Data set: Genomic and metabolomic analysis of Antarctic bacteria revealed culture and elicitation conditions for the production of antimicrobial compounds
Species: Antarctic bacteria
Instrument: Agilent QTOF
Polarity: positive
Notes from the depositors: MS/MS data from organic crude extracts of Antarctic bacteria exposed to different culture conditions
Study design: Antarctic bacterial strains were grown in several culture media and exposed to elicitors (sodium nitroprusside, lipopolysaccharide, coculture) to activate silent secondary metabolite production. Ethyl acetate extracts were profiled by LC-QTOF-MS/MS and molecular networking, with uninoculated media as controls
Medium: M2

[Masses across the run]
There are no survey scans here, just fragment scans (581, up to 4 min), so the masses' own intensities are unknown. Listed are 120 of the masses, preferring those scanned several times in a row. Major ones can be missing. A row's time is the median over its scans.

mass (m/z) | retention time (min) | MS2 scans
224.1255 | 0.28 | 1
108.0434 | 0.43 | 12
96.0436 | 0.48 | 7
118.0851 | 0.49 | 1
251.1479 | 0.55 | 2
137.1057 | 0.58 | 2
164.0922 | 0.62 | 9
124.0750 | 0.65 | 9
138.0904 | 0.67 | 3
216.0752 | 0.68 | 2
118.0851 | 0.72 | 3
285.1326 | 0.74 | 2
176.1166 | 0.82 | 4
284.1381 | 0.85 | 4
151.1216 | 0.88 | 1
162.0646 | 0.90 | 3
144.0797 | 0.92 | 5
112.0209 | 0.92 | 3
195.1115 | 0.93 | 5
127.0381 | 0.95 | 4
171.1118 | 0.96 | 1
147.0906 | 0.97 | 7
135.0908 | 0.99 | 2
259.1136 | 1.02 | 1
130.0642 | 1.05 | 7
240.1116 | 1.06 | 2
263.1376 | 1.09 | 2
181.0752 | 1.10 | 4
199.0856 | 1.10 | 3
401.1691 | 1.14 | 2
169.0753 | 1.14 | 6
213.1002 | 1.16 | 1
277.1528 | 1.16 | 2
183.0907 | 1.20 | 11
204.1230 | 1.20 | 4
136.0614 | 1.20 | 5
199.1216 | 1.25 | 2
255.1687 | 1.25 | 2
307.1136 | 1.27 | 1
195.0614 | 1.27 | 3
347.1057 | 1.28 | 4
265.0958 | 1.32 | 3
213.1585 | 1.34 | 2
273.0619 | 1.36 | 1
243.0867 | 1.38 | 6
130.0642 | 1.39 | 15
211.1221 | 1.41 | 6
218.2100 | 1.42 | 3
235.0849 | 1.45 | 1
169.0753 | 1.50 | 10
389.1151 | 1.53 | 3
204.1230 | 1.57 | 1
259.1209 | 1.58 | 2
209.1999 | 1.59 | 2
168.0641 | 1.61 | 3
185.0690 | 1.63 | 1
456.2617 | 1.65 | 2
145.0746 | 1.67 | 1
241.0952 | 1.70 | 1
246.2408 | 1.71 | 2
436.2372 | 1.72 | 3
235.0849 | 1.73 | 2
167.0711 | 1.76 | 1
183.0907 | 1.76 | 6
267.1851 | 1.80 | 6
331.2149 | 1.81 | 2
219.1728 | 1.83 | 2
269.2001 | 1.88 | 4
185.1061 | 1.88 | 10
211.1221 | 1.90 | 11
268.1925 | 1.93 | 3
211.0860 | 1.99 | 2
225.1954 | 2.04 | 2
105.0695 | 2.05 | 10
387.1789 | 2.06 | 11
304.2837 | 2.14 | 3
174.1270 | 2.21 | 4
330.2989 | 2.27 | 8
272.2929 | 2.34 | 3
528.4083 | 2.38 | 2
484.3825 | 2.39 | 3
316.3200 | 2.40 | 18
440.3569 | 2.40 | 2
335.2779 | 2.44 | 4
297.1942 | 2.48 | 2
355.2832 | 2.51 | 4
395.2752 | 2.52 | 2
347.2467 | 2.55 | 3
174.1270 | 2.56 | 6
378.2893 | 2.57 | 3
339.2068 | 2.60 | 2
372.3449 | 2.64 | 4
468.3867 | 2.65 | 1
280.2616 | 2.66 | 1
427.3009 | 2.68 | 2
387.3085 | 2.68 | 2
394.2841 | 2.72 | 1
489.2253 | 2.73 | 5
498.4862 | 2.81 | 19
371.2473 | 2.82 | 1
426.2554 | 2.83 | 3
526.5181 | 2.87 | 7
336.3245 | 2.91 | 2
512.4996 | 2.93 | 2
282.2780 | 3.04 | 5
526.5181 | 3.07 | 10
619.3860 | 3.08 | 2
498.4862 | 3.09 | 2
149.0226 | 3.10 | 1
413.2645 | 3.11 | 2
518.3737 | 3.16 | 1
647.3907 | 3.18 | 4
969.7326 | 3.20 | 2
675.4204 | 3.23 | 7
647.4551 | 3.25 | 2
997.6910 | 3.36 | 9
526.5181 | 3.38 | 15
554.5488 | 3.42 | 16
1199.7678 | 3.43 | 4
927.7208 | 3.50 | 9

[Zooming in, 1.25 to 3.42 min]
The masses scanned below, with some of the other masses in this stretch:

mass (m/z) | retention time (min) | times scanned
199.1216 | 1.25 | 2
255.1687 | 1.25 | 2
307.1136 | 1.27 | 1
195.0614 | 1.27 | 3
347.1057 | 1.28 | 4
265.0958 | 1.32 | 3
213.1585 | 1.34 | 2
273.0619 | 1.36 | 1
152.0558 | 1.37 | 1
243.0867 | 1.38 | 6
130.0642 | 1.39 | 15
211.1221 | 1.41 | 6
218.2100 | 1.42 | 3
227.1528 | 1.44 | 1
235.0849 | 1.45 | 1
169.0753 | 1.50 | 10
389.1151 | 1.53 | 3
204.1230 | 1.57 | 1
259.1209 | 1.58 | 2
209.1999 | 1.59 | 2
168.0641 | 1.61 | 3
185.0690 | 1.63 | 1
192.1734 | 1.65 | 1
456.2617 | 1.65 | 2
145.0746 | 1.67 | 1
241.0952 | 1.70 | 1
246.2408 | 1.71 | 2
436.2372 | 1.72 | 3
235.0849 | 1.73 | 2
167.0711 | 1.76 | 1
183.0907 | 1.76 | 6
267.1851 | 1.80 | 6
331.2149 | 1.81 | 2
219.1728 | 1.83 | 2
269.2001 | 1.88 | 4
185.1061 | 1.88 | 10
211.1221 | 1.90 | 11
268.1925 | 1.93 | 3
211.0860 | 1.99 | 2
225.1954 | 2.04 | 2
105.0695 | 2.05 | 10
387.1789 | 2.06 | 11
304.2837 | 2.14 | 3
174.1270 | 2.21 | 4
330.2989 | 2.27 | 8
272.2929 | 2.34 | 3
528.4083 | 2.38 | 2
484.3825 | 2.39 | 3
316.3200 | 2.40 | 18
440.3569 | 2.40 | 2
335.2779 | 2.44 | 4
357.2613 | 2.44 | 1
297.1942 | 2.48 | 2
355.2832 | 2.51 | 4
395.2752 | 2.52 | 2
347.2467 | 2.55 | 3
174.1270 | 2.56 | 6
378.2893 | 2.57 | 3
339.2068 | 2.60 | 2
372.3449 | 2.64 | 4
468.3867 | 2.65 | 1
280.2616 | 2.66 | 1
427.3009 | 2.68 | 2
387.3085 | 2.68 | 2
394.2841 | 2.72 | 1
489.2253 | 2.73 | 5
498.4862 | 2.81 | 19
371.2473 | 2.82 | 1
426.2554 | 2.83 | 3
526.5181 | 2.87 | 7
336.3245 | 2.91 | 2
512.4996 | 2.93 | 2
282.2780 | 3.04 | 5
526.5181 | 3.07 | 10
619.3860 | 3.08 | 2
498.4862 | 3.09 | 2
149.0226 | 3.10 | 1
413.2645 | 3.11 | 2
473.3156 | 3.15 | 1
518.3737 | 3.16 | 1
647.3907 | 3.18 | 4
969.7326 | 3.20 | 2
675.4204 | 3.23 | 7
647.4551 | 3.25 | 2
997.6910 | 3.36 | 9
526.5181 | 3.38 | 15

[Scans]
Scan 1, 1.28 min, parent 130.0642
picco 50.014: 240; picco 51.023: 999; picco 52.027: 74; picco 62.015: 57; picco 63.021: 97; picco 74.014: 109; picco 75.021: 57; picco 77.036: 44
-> Neutral formula C9H7N ([M+H]+); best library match Quinoline, SMILES c1ccc2ncccc2c1. Compound class: Organoheterocyclic compounds > Quinolines and derivatives.
Annotated peaks: 51.023 C4H3+

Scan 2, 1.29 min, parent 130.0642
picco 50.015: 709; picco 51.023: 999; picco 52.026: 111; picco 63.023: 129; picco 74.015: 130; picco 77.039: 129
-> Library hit: Quinoline; C9H7N; [M+H]+; c1cccc2ncccc12. Belongs to Quinolines and derivatives.
Annotated peaks: 51.023 C4H3+; 63.023 C5H3+; 77.039 C6H5+ phenyl

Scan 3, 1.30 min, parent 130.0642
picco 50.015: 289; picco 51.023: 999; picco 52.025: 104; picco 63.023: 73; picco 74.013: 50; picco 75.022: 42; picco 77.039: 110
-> [M+H]+, C9H7N, c1ccc2ncccc2c1, Quinoline [level 2]. Compound class: Organoheterocyclic compounds > Quinolines and derivatives.
Annotated peaks: 51.023 C4H3+; 63.023 C5H3+; 77.039 C6H5+ phenyl

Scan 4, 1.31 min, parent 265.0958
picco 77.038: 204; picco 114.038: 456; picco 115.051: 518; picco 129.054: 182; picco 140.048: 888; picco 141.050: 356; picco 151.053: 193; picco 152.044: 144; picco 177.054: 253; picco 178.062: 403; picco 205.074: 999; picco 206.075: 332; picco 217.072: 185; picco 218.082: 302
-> Composition C16H13N2O2+; not identified further. A better scan would help confirm this.

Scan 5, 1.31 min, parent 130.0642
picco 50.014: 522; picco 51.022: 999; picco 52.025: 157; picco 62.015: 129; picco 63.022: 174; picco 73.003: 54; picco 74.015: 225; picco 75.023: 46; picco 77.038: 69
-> Quinoline, C9H7N, [M+H]+, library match (level 2). SMILES c1ccc2ncccc2c1. (Quinolines and derivatives).
Annotated peaks: 51.022 C4H3+; 63.022 C5H3+; 77.038 C6H5+ phenyl

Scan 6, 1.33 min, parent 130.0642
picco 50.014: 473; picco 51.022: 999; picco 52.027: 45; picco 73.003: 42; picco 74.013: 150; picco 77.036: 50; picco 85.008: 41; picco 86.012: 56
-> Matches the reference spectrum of Quinoline. Formula C9H7N, ion [M+H]+, structure c1ccc2ncccc2c1. Belongs to Organoheterocyclic compounds > Quinolines and derivatives.
Annotated peaks: 51.022 C4H3+

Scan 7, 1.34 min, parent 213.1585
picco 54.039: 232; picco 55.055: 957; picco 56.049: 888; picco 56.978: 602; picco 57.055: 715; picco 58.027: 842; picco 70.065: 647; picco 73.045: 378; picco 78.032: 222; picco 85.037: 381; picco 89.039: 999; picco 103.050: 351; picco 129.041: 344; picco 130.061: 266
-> Composition C11H21N2O2+; not identified further. A better scan would help confirm this.
Annotated peaks: 55.055 C4H7+; 56.049 C3H6N+; 58.027 C2H4NO+; 70.065 C4H8N+; 89.039 C7H5+; 103.050 C3H7N2O2+

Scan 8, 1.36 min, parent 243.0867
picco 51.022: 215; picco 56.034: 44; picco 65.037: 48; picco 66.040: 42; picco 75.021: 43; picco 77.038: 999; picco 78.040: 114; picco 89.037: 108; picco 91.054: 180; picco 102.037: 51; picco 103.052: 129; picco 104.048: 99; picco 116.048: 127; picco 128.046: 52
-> Tentative: lumichrome (C12H10N4O2, [M+H]+), Cc1cc2nc3[nH]c(=O)[nH]c(=O)c3nc2cc1C, or a close isomer. Compound class: Organoheterocyclic compounds > Pteridines and derivatives.
Annotated peaks: 51.022 C4H3+; 77.038 C6H5+; 89.037 C7H5+; 91.054 C7H7+; 103.052 C8H7+; 104.048 C7H6N+; 116.048 C8H6N+; 128.046 C4H6N3O2+

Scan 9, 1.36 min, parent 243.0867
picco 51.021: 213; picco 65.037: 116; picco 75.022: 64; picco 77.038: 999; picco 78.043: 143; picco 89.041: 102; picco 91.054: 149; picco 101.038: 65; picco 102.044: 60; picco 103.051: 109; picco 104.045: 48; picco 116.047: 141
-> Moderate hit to lumichrome, Cc1cc2nc3[nH]c(=O)[nH]c(=O)c3nc2cc1C; C12H10N4O2 as [M+H]+. The formula is firmer than the structure. Compound class: Pteridines and derivatives.
Annotated peaks: 51.021 C4H3+; 65.037 C5H5+; 77.038 C6H5+; 91.054 C7H7+; 101.038 C8H5+

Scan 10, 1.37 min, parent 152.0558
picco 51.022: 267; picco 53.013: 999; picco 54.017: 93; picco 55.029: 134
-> Composition C5H6N5O+; not identified further.
Annotated peaks: 53.013 C2HN2+; 55.029 C2H3N2+

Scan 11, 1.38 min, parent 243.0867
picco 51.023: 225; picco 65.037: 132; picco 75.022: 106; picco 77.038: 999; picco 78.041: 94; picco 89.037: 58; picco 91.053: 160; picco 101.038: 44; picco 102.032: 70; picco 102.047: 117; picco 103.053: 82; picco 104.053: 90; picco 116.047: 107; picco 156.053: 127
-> C12H10N4O2, [M+H]+: lumichrome or an isomer (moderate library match). O=c1[nH]c(=O)[nH]c2nc3cc(C)c(C)cc3nc12. Compound class: Pteridines and derivatives.
Annotated peaks: 51.023 C4H3+; 65.037 C5H5+; 77.038 C6H5+; 89.037 C7H5+; 91.053 C7H7+; 101.038 C8H5+; 102.032 C7H4N+; 103.053 C8H7+

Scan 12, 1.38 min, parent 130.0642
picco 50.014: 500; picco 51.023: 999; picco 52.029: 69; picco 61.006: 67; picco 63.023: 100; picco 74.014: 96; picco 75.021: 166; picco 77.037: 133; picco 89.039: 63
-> [M+H]+, C9H7N, c1ccc2ncccc2c1, Quinoline [level 2]. (Organoheterocyclic compounds > Quinolines and derivatives).
Annotated peaks: 51.023 C4H3+; 63.023 C5H3+; 77.037 C6H5+ phenyl

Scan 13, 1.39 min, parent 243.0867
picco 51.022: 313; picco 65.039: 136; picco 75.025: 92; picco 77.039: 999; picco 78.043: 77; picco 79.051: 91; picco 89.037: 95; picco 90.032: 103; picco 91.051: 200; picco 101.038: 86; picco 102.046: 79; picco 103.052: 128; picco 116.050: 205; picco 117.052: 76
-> Level 3: C12H10N4O2 | [M+H]+ | lumichrome or isomer | Cc1cc2nc3[nH]c(=O)[nH]c(=O)c3nc2cc1C. Class: Pteridines and derivatives.
Annotated peaks: 51.022 C4H3+; 65.039 C5H5+; 77.039 C6H5+; 89.037 C7H5+; 101.038 C8H5+; 103.052 C8H7+; 116.050 C8H6N+

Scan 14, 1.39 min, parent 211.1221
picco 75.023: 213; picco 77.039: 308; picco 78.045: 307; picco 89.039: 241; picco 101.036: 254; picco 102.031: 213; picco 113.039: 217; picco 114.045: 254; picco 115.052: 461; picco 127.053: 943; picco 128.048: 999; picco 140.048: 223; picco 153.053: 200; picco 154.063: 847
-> Ion C14H15N2+, likely [M+H]+ of C14H14N2; structure open.
Annotated peaks: 77.039 C6H5+; 89.039 C7H5+; 113.039 C9H5+; 127.053 C10H7+; 128.048 C9H6N+; 140.048 C10H6N+; 154.063 C11H8N+
Chance of each structure for C14H14N2 [M+H]+: 1-propyl-9H-pyrido[3,4-b]indole, CCCc1nccc2c1[nH]c1ccccc12 (41%); something else (59%)

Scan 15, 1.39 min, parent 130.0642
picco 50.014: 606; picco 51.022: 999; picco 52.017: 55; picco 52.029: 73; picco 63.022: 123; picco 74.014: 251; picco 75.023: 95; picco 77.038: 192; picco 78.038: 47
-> Level 2: Quinoline | C9H7N | [M+H]+ | c1ccc2ncccc2c1. Class: Quinolines and derivatives.
Annotated peaks: 51.022 C4H3+; 63.022 C5H3+; 77.038 C6H5+ phenyl

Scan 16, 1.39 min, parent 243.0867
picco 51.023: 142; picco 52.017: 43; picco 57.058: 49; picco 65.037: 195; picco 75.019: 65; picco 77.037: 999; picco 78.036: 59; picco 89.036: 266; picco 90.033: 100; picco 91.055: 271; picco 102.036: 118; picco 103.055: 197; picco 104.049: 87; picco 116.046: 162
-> Tentative: lumichrome (C12H10N4O2, [M+H]+), c1(C)cc2nc3[nH]c(=O)[nH]c(=O)c3nc2cc1C, or a close isomer. Belongs to Organoheterocyclic compounds > Pteridines and derivatives.
Annotated peaks: 51.023 C4H3+; 52.017 C3H2N+; 65.037 C5H5+; 77.037 C6H5+; 90.033 C6H4N+; 91.055 C7H7+; 103.055 C8H7+; 104.049 C7H6N+; 116.046 C3H6N3O2+

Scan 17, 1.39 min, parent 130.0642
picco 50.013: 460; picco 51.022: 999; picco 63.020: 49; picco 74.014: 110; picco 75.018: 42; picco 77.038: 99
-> [M+H]+ of Quinoline (C9H7N); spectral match. c1ccc2ncccc2c1. Compound class: Organoheterocyclic compounds > Quinolines and derivatives.
Annotated peaks: 51.022 C4H3+; 77.038 C6H5+ phenyl

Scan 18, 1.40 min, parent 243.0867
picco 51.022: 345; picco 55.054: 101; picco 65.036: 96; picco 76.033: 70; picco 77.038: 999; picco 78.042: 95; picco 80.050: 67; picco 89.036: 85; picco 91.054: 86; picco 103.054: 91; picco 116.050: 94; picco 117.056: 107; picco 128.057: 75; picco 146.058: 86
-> Level 3: C12H10N4O2 | [M+H]+ | lumichrome or isomer | Cc1cc2nc3[nH]c(=O)[nH]c(=O)c3nc2cc1C. Belongs to Organoheterocyclic compounds > Pteridines and derivatives.
Annotated peaks: 51.022 C4H3+; 77.038 C6H5+; 89.036 C2H5N2O2+; 91.054 C7H7+; 103.054 C8H7+; 116.050 C8H6N+

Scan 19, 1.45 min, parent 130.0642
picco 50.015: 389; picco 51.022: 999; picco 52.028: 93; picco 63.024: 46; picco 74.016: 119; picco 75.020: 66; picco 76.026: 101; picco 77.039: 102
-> Putatively Quinoline (C9H7N, [M+H]+): c1ccc2ncccc2c1. Belongs to Quinolines and derivatives.
Annotated peaks: 51.022 C4H3+; 63.024 C5H3+; 77.039 C6H5+ phenyl

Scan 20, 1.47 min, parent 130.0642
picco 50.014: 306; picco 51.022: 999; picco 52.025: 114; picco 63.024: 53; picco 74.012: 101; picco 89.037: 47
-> Quinoline, C9H7N, [M+H]+, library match (level 2). SMILES c1ccc2ncccc2c1. Compound class: Organoheterocyclic compounds > Quinolines and derivatives.
Annotated peaks: 51.022 C4H3+; 63.024 C5H3+

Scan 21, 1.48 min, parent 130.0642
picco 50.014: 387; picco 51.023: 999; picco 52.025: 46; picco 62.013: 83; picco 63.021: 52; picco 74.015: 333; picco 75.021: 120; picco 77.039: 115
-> Level 2: Quinoline | C9H7N | [M+H]+ | c1ccc2ncccc2c1. Class: Organoheterocyclic compounds / Quinolines and derivatives.
Annotated peaks: 51.023 C4H3+; 63.021 C5H3+; 77.039 C6H5+ phenyl

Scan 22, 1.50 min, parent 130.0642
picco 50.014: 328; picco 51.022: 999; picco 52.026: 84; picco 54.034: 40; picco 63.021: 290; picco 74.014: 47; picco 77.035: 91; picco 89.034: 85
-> Quinoline, C9H7N, [M+H]+, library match (level 2). SMILES c1ccc2ncccc2c1. Belongs to Organoheterocyclic compounds / Quinolines and derivatives.
Annotated peaks: 51.022 C4H3+; 63.021 C5H3+

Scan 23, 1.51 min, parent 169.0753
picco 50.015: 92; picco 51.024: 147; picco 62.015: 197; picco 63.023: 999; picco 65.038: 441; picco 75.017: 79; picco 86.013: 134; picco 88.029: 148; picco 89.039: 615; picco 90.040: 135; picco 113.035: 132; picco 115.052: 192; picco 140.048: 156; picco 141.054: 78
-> Composition C11H9N2+; not identified further.
Annotated peaks: 51.024 C4H3+; 63.023 C5H3+; 65.038 C5H5+; 89.039 C7H5+; 140.048 C10H6N+

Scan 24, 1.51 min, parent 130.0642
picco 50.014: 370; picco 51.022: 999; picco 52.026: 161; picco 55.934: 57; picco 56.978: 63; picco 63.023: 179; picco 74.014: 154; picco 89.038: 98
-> Composition C9H8N+; not identified further. Likely class: Quinolines and derivatives.
Annotated peaks: 51.022 C4H3+; 63.023 C5H3+; 89.038 C7H5+

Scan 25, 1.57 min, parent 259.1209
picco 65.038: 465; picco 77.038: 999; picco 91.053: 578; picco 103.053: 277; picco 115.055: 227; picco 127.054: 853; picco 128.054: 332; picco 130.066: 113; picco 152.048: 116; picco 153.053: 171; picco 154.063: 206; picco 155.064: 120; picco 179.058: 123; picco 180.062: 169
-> Ion C18H15N2+, likely [M+H]+ of C18H14N2; structure open.
Annotated peaks: 65.038 C5H5+; 77.038 C6H5+; 91.053 C7H7+; 103.053 C8H7+; 115.055 C9H7+; 127.054 C10H7+; 130.066 C9H8N+; 152.048 C11H6N+; 154.063 C11H8N+; 179.058 C12H7N2+
Chance of each structure for C18H14N2 [M+H]+: 1-benzyl-9H-pyrido[3,4-b]indole, c1ccc(Cc2nccc3c2[nH]c2ccccc23)cc1 (9%); Marinoquinoline C, c1ccc(Cc2nc3ccccc3c3cc[nH]c23)cc1 (4%); something else (87%)

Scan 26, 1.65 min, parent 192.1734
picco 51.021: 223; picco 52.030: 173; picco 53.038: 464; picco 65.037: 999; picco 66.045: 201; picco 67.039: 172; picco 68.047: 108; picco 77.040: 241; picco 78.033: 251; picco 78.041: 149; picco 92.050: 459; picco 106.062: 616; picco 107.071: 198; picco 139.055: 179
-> Composition C13H22N+; not identified further. Likely class: Pyridines and derivatives.
Annotated peaks: 51.021 C4H3+; 53.038 C4H5+; 65.037 C5H5+; 77.040 C6H5+; 78.033 C5H4N+; 92.050 C6H6N+

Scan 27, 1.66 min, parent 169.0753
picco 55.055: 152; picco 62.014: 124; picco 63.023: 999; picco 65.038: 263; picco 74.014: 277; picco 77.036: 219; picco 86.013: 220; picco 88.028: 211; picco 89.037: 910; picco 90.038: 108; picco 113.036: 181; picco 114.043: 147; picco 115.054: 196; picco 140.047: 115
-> Composition C11H9N2+; not identified further.
Annotated peaks: 63.023 C5H3+; 65.038 C5H5+; 89.037 C7H5+; 115.054 C9H7+; 140.047 C10H6N+

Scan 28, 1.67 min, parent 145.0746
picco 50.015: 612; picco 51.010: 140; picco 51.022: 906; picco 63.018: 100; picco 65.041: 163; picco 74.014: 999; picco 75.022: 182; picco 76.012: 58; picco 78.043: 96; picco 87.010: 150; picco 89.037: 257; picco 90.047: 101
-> Ion C9H9N2+, likely [M+H]+ of C9H8N2; structure open.
Annotated peaks: 51.022 C4H3+; 89.037 C7H5+

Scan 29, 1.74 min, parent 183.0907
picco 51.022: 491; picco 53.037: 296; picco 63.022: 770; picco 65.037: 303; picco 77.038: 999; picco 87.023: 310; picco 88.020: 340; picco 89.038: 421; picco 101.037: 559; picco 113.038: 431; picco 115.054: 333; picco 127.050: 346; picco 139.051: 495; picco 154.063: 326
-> Ion C12H11N2+, likely [M+H]+ of C12H10N2; structure open.
Annotated peaks: 51.022 C4H3+; 53.037 C4H5+; 63.022 C5H3+; 65.037 C5H5+; 77.038 C6H5+; 89.038 C7H5+; 101.037 C8H5+; 113.038 C9H5+; 115.054 C9H7+; 154.063 C11H8N+
Chance of each structure for C12H10N2 [M+H]+: 5,10-dihydrophenazine, c1ccc2c(c1)Nc1ccccc1N2 (7%); 9H-carbazol-3-amine, Nc1ccc2[nH]c3ccccc3c2c1 (5%); something else (88%)

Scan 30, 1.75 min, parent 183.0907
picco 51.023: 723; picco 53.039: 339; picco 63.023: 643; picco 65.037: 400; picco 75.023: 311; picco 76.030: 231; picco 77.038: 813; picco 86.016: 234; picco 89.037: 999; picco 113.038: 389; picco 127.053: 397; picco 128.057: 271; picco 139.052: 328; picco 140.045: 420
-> Ion C12H11N2+, likely [M+H]+ of C12H10N2; structure open.
Annotated peaks: 51.023 C4H3+; 53.039 C4H5+; 63.023 C5H3+; 77.038 C6H5+; 89.037 C7H5+; 113.038 C9H5+; 127.053 C10H7+; 139.052 C11H7+
Chance of each structure for C12H10N2 [M+H]+: 5,10-dihydrophenazine, c1ccc2c(c1)Nc1ccccc1N2 (7%); 9H-carbazol-3-amine, Nc1ccc2[nH]c3ccccc3c2c1 (5%); something else (88%)

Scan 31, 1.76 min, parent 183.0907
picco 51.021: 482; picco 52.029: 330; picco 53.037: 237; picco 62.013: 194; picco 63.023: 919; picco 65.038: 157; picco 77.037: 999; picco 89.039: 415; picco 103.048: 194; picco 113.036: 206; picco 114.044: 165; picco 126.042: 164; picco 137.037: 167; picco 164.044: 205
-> Ion C12H11N2+, likely [M+H]+ of C12H10N2; structure open.
Annotated peaks: 51.021 C4H3+; 53.037 C4H5+; 63.023 C5H3+; 65.038 C5H5+; 77.037 C6H5+; 89.039 C7H5+
Chance of each structure for C12H10N2 [M+H]+: 5,10-dihydrophenazine, c1ccc2c(c1)Nc1ccccc1N2 (7%); 9H-carbazol-3-amine, Nc1ccc2[nH]c3ccccc3c2c1 (5%); something else (88%)

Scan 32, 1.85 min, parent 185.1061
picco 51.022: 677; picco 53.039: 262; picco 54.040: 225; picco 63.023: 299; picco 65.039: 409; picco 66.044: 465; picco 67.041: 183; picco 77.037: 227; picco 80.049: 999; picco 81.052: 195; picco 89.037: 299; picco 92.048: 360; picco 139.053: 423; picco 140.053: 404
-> Ion C12H13N2+, likely [M+H]+ of C12H12N2; structure open.
Annotated peaks: 51.022 C4H3+; 53.039 C4H5+; 63.023 C5H3+; 65.039 C5H5+; 77.037 C6H5+; 80.049 C5H6N+; 89.037 C7H5+; 92.048 C6H6N+; 139.053 C11H7+

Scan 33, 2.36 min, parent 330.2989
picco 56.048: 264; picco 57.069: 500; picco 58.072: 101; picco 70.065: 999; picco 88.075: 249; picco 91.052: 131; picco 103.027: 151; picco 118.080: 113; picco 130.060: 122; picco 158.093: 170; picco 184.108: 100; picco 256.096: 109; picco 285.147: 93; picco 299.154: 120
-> Composition C19H40NO3+; not identified further.
Annotated peaks: 56.048 C3H6N+; 57.069 C4H9+; 70.065 C4H8N+; 88.075 C4H10NO+

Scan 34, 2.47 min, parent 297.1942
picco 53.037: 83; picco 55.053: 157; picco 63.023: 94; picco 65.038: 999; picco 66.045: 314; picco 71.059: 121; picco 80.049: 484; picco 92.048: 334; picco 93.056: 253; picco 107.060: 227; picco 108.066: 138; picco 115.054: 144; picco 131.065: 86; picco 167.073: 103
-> Ion C19H25N2O+, likely [M+H]+ of C19H24N2O; structure open. Likely class: Benzene and substituted derivatives.
Annotated peaks: 53.037 C4H5+; 55.053 C4H7+; 63.023 C5H3+; 65.038 C5H5+; 71.059 C3H7N2+; 80.049 C5H6N+; 92.048 C6H6N+; 107.060 C6H7N2+; 115.054 C9H7+
Chance of each structure for C19H24N2O [M+H]+: N-(4-anilinophenyl)heptanamide, CCCCCCC(=O)Nc1ccc(Nc2ccccc2)cc1 (23%); something else (77%)

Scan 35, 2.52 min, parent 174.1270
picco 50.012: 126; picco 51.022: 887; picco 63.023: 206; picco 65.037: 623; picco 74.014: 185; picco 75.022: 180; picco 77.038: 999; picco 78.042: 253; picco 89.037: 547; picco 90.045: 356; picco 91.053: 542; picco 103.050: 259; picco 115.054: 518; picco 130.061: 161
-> Composition C12H16N+; not identified further.
Annotated peaks: 51.022 C4H3+; 63.023 C5H3+; 65.037 C5H5+; 77.038 C6H5+; 89.037 C7H5+; 91.053 C7H7+; 115.054 C9H7+

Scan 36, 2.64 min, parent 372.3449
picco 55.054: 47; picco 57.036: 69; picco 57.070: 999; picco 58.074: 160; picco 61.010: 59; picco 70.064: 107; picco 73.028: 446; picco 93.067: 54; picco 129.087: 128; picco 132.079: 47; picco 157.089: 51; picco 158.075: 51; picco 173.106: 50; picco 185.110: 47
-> Composition C22H46NO3+; not identified further. Likely class: Fatty Acyls.
Annotated peaks: 55.054 C4H7+; 57.070 C4H9+; 70.064 C4H8N+; 73.028 C3H5O2+

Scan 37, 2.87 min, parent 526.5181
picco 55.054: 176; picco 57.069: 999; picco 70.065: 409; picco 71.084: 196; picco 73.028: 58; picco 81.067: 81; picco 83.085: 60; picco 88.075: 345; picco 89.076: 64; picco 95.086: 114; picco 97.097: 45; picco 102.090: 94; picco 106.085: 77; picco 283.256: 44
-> Composition C33H68NO3+; not identified further.
Annotated peaks: 55.054 C4H7+; 57.069 C4H9+; 71.084 C5H11+; 73.028 C3H5O2+; 83.085 C6H11+; 95.086 C7H11+

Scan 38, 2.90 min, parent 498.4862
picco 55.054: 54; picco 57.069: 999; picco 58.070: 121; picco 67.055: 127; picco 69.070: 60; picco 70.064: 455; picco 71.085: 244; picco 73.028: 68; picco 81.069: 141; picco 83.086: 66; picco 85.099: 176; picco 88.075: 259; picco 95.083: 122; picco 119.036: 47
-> Composition C31H64NO3+; not identified further.
Annotated peaks: 55.054 C4H7+; 57.069 C4H9+; 67.055 C5H7+; 69.070 C5H9+; 71.085 C5H11+; 73.028 C3H5O2+; 81.069 C6H9+; 83.086 C6H11+

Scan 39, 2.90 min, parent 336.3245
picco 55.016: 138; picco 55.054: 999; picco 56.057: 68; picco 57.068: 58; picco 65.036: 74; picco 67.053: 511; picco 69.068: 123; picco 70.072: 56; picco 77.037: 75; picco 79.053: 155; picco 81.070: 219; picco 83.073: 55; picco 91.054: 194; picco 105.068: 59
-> Composition C22H42NO+; not identified further.
Annotated peaks: 55.016 C3H3O+; 55.054 C4H7+; 57.068 C4H9+; 67.053 C5H7+; 69.068 C5H9+; 77.037 C6H5+; 79.053 C6H7+; 81.070 C6H9+; 91.054 C7H7+; 105.068 C8H9+

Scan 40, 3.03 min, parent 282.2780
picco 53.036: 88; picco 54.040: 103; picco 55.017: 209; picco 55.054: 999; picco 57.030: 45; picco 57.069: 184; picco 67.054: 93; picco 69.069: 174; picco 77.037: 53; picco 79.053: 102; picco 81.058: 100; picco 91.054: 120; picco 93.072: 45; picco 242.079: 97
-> Composition C18H36NO+; not identified further. Likely class: Fatty Acyls.
Annotated peaks: 55.017 C3H3O+; 55.054 C4H7+; 57.069 C4H9+; 67.054 C5H7+; 69.069 C5H9+; 77.037 C6H5+; 79.053 C6H7+; 91.054 C7H7+

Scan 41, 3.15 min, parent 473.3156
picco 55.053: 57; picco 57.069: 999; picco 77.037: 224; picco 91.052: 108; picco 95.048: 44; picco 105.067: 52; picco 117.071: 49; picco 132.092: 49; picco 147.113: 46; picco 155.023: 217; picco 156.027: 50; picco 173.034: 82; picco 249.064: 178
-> Composition C29H46O3P+; not identified further. Likely class: Benzene and substituted derivatives.
Annotated peaks: 55.053 C4H7+; 57.069 C4H9+; 77.037 C6H5+; 91.052 C7H7+; 117.071 C9H9+; 173.034 C7H10O3P+; 249.064 C13H14O3P+

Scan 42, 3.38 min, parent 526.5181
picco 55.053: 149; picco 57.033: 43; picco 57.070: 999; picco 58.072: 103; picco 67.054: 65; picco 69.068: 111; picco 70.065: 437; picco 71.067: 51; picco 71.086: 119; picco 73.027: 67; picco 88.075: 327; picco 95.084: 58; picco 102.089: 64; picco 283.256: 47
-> Composition C33H68NO3+; not identified further.
Annotated peaks: 55.053 C4H7+; 57.033 C3H5O+; 57.070 C4H9+; 67.054 C5H7+; 71.086 C5H11+; 73.027 C3H5O2+

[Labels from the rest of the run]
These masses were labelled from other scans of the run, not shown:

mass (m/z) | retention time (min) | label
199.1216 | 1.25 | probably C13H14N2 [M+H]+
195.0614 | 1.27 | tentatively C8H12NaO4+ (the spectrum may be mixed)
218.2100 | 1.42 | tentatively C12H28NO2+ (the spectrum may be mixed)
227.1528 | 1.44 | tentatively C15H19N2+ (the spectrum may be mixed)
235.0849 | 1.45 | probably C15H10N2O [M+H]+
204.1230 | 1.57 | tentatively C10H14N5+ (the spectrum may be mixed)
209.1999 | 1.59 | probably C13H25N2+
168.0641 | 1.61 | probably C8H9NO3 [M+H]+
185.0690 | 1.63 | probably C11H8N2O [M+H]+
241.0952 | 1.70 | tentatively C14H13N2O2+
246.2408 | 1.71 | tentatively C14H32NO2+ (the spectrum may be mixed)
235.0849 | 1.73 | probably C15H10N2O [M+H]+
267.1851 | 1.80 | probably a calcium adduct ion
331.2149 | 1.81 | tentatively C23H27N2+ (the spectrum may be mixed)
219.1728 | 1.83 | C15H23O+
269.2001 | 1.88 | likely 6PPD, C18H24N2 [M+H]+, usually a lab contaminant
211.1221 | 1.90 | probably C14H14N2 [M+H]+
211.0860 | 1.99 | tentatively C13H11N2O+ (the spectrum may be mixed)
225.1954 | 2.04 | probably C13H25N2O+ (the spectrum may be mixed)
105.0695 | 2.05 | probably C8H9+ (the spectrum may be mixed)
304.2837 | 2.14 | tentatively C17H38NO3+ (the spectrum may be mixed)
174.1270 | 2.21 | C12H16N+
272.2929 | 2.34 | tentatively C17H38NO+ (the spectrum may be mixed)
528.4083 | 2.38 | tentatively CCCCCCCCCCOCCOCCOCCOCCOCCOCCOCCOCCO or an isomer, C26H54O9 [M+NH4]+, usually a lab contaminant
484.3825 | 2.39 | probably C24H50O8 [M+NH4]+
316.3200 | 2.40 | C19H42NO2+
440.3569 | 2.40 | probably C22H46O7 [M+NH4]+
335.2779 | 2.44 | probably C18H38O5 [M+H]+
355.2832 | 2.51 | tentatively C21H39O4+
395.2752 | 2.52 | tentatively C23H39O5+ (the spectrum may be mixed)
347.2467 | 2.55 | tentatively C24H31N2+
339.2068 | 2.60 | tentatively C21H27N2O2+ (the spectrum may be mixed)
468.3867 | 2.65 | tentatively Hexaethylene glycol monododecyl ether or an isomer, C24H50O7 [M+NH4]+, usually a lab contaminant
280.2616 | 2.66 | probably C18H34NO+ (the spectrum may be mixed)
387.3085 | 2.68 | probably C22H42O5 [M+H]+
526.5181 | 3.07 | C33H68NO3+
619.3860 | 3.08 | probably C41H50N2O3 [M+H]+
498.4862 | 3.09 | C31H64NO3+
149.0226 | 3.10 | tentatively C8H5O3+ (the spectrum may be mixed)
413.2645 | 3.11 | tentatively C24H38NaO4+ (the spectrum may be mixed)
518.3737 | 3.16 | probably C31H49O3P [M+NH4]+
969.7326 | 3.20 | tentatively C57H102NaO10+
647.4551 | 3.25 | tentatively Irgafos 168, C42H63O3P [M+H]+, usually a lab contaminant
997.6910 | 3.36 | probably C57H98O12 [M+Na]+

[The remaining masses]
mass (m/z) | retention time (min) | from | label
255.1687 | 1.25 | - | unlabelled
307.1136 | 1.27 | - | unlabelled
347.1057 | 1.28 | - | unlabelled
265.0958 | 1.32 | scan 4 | probably C16H13N2O2+
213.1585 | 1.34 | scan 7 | probably C11H21N2O2+
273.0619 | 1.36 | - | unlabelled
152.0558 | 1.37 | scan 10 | C5H6N5O+
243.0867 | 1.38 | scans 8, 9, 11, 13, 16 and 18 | tentatively lumichrome or an isomer, C12H10N4O2 [M+H]+
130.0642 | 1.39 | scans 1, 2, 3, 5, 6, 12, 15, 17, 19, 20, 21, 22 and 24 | putatively Quinoline, C9H7N [M+H]+
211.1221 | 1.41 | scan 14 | probably C14H14N2 [M+H]+
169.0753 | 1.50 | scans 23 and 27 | C11H9N2+
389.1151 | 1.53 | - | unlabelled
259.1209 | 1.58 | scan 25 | probably C18H14N2 [M+H]+
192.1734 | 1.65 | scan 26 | C13H22N+
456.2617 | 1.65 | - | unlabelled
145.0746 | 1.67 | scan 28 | probably C9H8N2 [M+H]+
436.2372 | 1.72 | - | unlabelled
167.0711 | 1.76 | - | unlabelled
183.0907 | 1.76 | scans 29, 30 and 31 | probably C12H10N2 [M+H]+
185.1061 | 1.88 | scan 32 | probably C12H12N2 [M+H]+
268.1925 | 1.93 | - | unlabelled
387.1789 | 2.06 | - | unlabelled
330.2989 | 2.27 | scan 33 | C19H40NO3+
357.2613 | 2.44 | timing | probably [M+Na]+ of the molecule that gives 335.2779 (C18H38O5)
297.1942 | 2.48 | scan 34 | probably C19H24N2O [M+H]+
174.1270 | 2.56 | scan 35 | C12H16N+
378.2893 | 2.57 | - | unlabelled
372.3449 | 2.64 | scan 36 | C22H46NO3+
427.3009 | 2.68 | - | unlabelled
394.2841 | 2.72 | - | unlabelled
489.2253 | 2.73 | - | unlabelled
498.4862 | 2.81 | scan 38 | C31H64NO3+
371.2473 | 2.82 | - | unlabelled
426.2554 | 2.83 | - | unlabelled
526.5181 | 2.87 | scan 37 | C33H68NO3+
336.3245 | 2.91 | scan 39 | C22H42NO+
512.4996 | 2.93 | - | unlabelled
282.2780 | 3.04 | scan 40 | C18H36NO+
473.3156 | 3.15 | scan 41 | C29H46O3P+
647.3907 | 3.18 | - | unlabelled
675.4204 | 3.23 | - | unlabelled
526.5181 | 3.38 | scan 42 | C33H68NO3+

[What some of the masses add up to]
- At 2.44 min, 2 masses probably come from one molecule, C18H38O5: 335.2779 [M+H]+ and 357.2613 [M+Na]+.